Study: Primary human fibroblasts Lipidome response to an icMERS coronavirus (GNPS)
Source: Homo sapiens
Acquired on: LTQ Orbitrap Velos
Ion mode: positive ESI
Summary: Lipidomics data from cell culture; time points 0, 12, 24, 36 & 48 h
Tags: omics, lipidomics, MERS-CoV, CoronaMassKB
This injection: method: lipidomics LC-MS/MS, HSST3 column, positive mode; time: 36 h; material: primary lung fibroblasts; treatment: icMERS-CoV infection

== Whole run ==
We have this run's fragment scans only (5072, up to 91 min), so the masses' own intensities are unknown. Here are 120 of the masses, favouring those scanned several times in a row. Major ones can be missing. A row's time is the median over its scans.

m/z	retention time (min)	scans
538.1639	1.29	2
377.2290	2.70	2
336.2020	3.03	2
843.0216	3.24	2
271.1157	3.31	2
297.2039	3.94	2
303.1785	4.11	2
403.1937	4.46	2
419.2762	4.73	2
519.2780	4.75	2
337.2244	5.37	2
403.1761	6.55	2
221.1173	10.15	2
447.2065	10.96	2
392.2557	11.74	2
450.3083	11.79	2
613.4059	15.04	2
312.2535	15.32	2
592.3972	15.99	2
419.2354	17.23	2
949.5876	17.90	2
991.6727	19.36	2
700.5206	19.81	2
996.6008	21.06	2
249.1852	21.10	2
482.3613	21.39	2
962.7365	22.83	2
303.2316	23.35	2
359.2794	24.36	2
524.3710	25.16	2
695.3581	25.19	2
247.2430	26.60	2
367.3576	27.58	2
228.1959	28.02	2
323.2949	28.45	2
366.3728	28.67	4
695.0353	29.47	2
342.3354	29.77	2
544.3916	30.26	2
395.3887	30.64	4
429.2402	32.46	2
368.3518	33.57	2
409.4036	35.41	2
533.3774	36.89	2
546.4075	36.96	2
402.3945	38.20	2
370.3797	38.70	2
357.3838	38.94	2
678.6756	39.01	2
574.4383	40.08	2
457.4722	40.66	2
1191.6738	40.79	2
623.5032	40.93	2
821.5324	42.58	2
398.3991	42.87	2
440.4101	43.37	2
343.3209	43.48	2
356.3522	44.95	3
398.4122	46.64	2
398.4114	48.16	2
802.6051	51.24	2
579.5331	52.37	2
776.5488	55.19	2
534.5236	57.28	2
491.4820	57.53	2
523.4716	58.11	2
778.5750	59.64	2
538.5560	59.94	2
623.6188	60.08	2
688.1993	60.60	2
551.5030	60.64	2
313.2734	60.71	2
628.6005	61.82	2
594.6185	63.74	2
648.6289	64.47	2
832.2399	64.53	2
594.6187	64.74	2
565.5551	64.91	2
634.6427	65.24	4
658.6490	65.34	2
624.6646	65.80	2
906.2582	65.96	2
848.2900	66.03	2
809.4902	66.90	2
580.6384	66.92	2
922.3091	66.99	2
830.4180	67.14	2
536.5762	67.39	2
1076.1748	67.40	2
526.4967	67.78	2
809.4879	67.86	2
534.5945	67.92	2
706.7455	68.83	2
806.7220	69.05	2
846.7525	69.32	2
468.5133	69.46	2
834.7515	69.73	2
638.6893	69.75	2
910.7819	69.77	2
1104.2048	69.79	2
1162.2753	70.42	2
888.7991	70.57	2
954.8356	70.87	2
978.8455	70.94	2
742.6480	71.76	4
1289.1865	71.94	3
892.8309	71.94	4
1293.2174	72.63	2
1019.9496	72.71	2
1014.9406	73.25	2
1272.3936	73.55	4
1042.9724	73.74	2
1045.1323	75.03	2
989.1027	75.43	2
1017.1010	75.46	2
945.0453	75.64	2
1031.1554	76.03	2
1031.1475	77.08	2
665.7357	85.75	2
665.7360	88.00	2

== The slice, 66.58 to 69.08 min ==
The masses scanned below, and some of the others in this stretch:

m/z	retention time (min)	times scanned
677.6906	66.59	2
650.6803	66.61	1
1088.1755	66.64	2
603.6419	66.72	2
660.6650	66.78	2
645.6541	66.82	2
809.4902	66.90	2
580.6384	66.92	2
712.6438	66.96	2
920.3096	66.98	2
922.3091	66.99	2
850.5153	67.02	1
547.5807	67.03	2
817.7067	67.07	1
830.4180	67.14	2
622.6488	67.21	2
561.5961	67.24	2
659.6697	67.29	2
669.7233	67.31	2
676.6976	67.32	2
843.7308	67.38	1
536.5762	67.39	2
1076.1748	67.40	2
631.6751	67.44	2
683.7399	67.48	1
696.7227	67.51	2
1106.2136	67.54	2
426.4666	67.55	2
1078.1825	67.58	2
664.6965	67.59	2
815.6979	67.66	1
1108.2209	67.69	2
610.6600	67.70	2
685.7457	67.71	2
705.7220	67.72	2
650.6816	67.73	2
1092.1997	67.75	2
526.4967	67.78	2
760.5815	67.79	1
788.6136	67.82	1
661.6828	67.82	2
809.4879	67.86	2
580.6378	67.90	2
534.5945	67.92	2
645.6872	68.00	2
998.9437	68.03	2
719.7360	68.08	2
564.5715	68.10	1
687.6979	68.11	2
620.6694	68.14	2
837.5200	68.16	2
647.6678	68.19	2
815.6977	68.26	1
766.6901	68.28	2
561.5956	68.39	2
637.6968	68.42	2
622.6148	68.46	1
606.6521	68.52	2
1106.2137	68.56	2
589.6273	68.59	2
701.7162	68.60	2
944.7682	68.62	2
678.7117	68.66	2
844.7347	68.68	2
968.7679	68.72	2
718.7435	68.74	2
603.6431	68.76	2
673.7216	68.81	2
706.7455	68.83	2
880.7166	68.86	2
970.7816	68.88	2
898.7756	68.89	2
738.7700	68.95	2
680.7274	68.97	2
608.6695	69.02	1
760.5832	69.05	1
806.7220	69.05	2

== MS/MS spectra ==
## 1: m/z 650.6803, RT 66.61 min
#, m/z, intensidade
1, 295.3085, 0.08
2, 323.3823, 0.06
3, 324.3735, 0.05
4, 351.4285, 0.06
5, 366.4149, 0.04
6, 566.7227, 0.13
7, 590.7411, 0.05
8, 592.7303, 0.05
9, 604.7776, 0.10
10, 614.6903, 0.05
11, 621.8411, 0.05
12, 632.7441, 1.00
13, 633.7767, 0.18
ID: Best ion formula, uncertain: C43H88NO2+. This scan alone may not settle the call.

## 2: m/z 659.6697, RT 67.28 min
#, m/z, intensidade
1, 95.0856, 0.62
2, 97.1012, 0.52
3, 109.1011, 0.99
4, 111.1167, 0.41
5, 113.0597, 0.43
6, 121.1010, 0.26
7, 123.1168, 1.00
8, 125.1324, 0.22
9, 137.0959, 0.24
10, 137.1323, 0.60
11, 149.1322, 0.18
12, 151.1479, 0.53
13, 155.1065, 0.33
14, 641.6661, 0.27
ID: Formula candidates: C45H87O2+, score 0.75. Under C45H87O2+: assigned ions: 155.1065 C9H15O2+, 151.1479 C11H19+, 149.1322 C11H17+, 137.1323 C10H17+, 137.0959 C9H13O+, 125.1324 C9H17+, 123.1168 C9H15+, 121.1010 C9H13+, 113.0597 C6H9O2+, 111.1167 C8H15+, 109.1011 C8H13+, 97.1012 C7H13+, 95.0856 C7H11+. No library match.

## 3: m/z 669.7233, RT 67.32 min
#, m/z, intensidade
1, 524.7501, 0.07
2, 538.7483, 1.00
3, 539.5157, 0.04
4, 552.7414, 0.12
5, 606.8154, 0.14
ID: Likely inorganic or metal-containing ion. This scan alone may not settle the call. (p = 0.78)

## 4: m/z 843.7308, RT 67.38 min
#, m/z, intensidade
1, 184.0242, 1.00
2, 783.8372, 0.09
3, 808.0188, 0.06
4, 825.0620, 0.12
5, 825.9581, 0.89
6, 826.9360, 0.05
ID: Best ion formula, uncertain: C49H100N2O6P+.

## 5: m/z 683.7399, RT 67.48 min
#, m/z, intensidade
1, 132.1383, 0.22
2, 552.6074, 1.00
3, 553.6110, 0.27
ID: Likely inorganic or metal-containing ion. (p = 0.80)

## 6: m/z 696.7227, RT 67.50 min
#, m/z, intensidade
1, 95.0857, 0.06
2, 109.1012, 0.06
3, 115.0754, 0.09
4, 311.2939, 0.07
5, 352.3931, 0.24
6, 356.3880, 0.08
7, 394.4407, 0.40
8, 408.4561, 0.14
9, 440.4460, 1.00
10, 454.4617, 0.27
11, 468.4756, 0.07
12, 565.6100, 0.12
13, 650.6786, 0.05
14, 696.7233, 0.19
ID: Low-mass fragments fit 109.1012 C8H13+, 95.0857 C7H11+. Formula candidates: C45H94NO3+, score 0.47. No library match.

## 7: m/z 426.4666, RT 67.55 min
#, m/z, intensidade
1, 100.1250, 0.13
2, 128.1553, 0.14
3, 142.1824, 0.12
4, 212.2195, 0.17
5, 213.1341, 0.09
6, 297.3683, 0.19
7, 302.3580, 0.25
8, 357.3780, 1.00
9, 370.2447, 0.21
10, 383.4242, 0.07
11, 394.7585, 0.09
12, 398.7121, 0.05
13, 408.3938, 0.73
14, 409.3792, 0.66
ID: The ion is C28H60NO+. This scan alone may not settle the call. Some main peaks are unassigned, so the spectrum may be mixed.

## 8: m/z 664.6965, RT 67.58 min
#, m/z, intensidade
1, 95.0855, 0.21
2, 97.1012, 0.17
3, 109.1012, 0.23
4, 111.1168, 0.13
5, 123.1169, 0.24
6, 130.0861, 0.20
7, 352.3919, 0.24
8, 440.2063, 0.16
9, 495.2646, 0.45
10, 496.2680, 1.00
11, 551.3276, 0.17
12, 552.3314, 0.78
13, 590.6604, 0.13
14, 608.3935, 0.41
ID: Best ion formula, uncertain: C44H90NO2+. This scan alone may not settle the call.

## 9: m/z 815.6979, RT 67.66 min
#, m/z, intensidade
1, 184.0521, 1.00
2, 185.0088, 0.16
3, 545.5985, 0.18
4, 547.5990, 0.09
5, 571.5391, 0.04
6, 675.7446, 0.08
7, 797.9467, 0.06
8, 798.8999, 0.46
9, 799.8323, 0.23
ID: Best ion formula, uncertain: C47H96N2O6P+. (p = 0.61).
Peak formulas, by exact mass: 545.5985 C39H77+ | 675.7446 C46H95N2+ loss of CHO6P

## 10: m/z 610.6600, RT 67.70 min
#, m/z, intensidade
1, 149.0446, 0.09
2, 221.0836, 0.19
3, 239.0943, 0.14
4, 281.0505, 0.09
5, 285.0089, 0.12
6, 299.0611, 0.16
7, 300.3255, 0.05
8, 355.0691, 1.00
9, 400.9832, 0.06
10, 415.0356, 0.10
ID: Likely siloxane background ion. (p = 0.95)

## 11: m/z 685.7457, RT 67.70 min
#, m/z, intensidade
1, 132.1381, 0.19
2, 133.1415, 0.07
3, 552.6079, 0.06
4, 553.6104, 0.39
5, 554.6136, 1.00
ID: Likely inorganic or metal-containing ion. This scan alone may not settle the call. (p = 0.53)

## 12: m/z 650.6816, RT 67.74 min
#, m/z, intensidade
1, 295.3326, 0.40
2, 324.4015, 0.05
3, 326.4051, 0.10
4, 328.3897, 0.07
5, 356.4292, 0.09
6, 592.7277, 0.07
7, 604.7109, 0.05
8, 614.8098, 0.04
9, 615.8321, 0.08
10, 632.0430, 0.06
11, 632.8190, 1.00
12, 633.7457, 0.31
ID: Best ion formula, uncertain: C43H88NO2+. This scan alone may not settle the call.

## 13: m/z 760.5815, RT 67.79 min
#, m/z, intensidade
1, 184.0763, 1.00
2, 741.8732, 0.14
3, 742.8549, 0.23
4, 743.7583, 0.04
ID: Ion C42H83NO8P+, likely [M+H]+ of C42H82NO8P; structure open. (p = 0.96).
Peak formulas, by exact mass: 184.0763 C12H10NO+

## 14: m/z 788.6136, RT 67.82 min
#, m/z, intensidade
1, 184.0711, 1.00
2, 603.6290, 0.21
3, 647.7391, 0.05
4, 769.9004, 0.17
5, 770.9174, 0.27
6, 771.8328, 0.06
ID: The ion is C44H87NO8P+.

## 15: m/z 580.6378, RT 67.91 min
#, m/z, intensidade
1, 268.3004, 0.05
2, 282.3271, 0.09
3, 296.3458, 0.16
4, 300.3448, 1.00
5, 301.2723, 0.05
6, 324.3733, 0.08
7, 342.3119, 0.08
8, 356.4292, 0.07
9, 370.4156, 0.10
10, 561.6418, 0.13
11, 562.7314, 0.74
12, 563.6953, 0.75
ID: The ion is C39H82NO+. This scan alone may not settle the call.

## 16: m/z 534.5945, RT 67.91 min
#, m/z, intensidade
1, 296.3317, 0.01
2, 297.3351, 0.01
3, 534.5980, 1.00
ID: Best ion formula, uncertain: C37H76N+. (p = 0.89).
Peak formulas, by exact mass: 296.3317 C20H42N+ | 534.5980 C37H76N+ precursor

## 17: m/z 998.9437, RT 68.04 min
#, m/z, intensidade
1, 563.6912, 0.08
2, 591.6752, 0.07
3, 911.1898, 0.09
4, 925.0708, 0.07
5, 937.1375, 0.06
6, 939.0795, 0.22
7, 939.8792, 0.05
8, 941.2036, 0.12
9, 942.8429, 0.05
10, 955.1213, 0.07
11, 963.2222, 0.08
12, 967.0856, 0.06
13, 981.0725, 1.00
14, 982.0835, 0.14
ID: Best ion formula, uncertain: C65H124NO5+. This scan alone may not settle the call.

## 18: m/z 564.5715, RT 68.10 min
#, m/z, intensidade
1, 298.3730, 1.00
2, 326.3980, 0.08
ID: The ion is C37H74NO2+. This scan alone may not settle the call. Some main peaks are unassigned, so the spectrum may be mixed.

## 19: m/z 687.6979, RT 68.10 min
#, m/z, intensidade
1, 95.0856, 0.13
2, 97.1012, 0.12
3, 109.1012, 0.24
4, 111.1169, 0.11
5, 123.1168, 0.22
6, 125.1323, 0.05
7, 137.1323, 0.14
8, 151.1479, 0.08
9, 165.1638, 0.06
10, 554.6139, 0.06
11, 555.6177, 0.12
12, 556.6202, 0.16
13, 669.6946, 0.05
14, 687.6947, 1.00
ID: Low-mass fragments fit 165.1638 C12H21+, 151.1479 C11H19+, 137.1323 C10H17+, 125.1323 C9H17+, 123.1168 C9H15+, 111.1169 C8H15+, 109.1012 C8H13+, 97.1012 C7H13+, 95.0856 C7H11+. No formula scored well. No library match.

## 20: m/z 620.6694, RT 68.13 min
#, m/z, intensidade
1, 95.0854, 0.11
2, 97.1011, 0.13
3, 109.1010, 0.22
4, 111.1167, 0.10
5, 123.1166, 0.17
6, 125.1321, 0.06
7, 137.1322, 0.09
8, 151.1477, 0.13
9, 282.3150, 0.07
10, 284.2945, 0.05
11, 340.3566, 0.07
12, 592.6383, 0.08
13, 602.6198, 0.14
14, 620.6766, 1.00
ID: Losses from the precursor: C2H4 to 592.6383. Low-mass fragments fit 151.1477 C11H19+, 137.1322 C10H17+, 125.1321 C9H17+, 123.1166 C9H15+, 111.1167 C8H15+, 109.1010 C8H13+, 97.1011 C7H13+, 95.0854 C7H11+. No formula scored well. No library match.

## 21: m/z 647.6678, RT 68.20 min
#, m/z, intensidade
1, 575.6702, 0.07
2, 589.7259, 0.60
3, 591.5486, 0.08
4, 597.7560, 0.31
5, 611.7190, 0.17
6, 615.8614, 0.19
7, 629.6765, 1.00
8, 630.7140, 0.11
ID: Best ion formula, uncertain: C44H87O2+. This scan alone may not settle the call.

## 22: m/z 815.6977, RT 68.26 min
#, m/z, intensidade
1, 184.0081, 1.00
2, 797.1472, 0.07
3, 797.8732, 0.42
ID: The ion is C47H96N2O6P+. This scan alone may not settle the call.

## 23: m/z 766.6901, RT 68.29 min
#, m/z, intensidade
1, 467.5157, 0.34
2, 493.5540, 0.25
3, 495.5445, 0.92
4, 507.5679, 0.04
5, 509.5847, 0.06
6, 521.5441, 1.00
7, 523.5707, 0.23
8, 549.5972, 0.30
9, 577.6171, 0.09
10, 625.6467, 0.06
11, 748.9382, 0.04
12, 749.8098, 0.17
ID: The ion is C47H92NO6+. This scan alone may not settle the call.

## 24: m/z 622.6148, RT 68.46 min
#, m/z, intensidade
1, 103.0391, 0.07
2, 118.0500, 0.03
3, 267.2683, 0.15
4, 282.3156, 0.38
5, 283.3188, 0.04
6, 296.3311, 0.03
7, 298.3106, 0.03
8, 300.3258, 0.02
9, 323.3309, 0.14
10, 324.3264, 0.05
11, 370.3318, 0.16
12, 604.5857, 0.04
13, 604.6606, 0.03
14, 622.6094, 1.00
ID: Best ion formula, uncertain: C40H80NO3+. This scan alone may not settle the call. (p = 0.65).
Peak formulas, by exact mass: 103.0391 C4H7O3+ | 118.0500 C4H8NO3+ | 267.2683 C18H35O+ | 282.3156 C19H40N+ | 296.3311 C20H42N+ | 298.3106 C19H40NO+ | 300.3258 C19H42NO+ | 323.3309 C22H43O+ | 324.3264 C21H42NO+ | 370.3318 C22H44NO3+ | 622.6094 C40H80NO3+ precursor

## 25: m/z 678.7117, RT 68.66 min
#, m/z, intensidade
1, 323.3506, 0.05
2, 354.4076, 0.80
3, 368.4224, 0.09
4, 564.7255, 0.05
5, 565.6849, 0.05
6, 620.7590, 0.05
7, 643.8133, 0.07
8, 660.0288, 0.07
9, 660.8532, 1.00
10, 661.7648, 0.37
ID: Best ion formula, uncertain: C45H92NO2+.

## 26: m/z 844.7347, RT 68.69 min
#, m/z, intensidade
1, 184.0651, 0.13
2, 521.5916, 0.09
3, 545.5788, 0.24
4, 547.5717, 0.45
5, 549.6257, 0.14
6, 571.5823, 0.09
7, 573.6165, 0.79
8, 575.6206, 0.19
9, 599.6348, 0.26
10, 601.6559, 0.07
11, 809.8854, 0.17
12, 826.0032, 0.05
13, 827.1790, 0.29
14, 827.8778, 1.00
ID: Best ion formula, uncertain: C53H98NO6+. This scan alone may not settle the call.

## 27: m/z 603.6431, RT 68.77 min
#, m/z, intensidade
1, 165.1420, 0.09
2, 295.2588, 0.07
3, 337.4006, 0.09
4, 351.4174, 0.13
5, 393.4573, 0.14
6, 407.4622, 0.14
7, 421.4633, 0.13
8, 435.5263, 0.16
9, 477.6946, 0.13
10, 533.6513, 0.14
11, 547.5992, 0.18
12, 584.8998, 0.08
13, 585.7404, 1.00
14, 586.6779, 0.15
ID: Best ion formula, uncertain: C42H83O+. This scan alone may not settle the call.

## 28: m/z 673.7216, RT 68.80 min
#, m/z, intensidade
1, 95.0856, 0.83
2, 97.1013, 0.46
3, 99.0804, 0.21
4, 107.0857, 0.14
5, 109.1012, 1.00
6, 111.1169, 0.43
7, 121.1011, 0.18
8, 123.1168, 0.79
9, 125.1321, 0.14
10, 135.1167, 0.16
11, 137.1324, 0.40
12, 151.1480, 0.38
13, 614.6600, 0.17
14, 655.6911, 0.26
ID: Low-mass fragments fit 151.1480 C11H19+, 137.1324 C10H17+, 135.1167 C10H15+, 125.1321 C9H17+, 123.1168 C9H15+, 121.1011 C9H13+, 111.1169 C8H15+, 109.1012 C8H13+, 107.0857 C8H11+, 97.1013 C7H13+, 95.0856 C7H11+. Formula candidates: C47H93O+, score 0.40. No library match.

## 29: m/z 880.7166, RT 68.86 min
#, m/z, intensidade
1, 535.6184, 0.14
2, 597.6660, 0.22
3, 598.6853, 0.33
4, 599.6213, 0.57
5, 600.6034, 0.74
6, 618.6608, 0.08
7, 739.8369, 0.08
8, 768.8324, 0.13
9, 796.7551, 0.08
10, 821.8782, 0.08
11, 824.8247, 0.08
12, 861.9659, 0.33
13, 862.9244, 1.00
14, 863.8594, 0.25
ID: The ion is C52H99NO7P+. This scan alone may not settle the call.

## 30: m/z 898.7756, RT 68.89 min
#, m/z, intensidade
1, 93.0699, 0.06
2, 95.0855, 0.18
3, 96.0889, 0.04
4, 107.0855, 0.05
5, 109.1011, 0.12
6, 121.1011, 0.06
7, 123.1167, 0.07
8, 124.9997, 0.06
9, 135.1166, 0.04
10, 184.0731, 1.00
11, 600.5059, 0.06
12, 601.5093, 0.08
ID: Low-mass fragments fit 123.1167 C9H15+, 121.1011 C9H13+, 109.1011 C8H13+, 95.0855 C7H11+, 93.0699 C7H9+. No formula scored well. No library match.

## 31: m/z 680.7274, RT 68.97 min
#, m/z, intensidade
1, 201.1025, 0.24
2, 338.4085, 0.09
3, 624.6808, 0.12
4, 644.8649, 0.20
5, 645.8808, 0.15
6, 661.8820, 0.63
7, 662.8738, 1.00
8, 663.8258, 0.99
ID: Likely inorganic or metal-containing ion. This scan alone may not settle the call. (p = 0.57)

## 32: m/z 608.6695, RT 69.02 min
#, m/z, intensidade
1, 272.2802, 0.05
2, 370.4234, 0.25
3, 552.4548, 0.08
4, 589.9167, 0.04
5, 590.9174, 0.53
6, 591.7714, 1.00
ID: Likely inorganic or metal-containing ion. (p = 0.80)

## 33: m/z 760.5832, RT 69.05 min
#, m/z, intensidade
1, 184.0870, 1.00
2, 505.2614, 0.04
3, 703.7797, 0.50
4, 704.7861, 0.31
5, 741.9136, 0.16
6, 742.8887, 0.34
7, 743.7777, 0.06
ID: Best ion formula, uncertain: C42H83NO8P+.

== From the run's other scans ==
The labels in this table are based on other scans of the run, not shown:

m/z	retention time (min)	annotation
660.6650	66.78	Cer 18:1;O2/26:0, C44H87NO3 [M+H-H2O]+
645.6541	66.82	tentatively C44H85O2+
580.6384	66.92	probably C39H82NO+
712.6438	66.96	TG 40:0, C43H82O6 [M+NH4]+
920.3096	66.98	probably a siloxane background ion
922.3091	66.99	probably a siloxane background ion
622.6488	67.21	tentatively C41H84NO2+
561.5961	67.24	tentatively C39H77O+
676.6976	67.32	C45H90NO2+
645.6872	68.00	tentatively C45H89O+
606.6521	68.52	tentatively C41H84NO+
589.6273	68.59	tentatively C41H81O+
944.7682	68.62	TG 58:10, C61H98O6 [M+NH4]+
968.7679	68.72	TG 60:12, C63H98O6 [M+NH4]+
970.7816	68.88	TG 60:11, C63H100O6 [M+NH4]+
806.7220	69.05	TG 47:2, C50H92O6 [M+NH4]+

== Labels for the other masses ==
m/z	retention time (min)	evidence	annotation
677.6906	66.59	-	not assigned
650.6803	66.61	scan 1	tentatively C43H88NO2+
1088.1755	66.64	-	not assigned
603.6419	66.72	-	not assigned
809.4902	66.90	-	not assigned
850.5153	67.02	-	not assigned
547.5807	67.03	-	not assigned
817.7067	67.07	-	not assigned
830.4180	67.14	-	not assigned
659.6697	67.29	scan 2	not assigned
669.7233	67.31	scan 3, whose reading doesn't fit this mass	not assigned
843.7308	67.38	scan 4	tentatively C49H100N2O6P+
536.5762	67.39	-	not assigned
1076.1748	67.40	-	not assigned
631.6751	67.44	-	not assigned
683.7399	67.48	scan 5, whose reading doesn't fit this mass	not assigned
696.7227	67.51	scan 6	not assigned
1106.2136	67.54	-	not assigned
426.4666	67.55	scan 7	probably C28H60NO+ (the spectrum may be mixed)
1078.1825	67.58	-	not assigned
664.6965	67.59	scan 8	tentatively C44H90NO2+
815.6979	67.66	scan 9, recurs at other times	tentatively C47H96N2O6P+ (perhaps background, or a peak's tail)
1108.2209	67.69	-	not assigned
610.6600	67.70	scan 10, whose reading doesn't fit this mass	not assigned
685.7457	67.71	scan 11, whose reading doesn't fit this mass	not assigned
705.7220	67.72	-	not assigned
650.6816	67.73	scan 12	tentatively C43H88NO2+
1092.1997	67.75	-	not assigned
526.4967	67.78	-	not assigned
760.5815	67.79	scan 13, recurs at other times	probably C42H82NO8P [M+H]+ (perhaps background, or a peak's tail)
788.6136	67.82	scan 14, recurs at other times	probably C44H87NO8P+ (perhaps background, or a peak's tail)
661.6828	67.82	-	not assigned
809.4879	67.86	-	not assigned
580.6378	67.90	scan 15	probably C39H82NO+
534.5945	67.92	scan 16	tentatively C37H76N+
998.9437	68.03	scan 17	tentatively C65H124NO5+
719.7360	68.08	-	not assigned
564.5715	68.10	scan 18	probably C37H74NO2+ (the spectrum may be mixed)
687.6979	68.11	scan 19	not assigned
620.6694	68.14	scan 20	not assigned
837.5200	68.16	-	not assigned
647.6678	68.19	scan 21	tentatively C44H87O2+
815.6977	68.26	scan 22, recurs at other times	probably C47H96N2O6P+ (perhaps background, or a peak's tail)
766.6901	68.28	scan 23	probably C47H92NO6+
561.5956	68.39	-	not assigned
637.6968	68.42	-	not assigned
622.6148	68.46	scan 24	tentatively C40H80NO3+
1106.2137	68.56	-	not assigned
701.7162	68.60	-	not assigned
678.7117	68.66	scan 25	tentatively C45H92NO2+
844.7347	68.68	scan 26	tentatively C53H98NO6+
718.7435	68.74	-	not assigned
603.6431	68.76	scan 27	tentatively C42H83O+
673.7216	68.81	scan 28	not assigned
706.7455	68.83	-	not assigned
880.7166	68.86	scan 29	probably C52H99NO7P+
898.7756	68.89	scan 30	not assigned
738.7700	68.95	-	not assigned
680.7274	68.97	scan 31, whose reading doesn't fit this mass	not assigned
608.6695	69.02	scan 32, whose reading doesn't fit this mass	not assigned
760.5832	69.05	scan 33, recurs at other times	tentatively C42H83NO8P+ (perhaps background, or a peak's tail)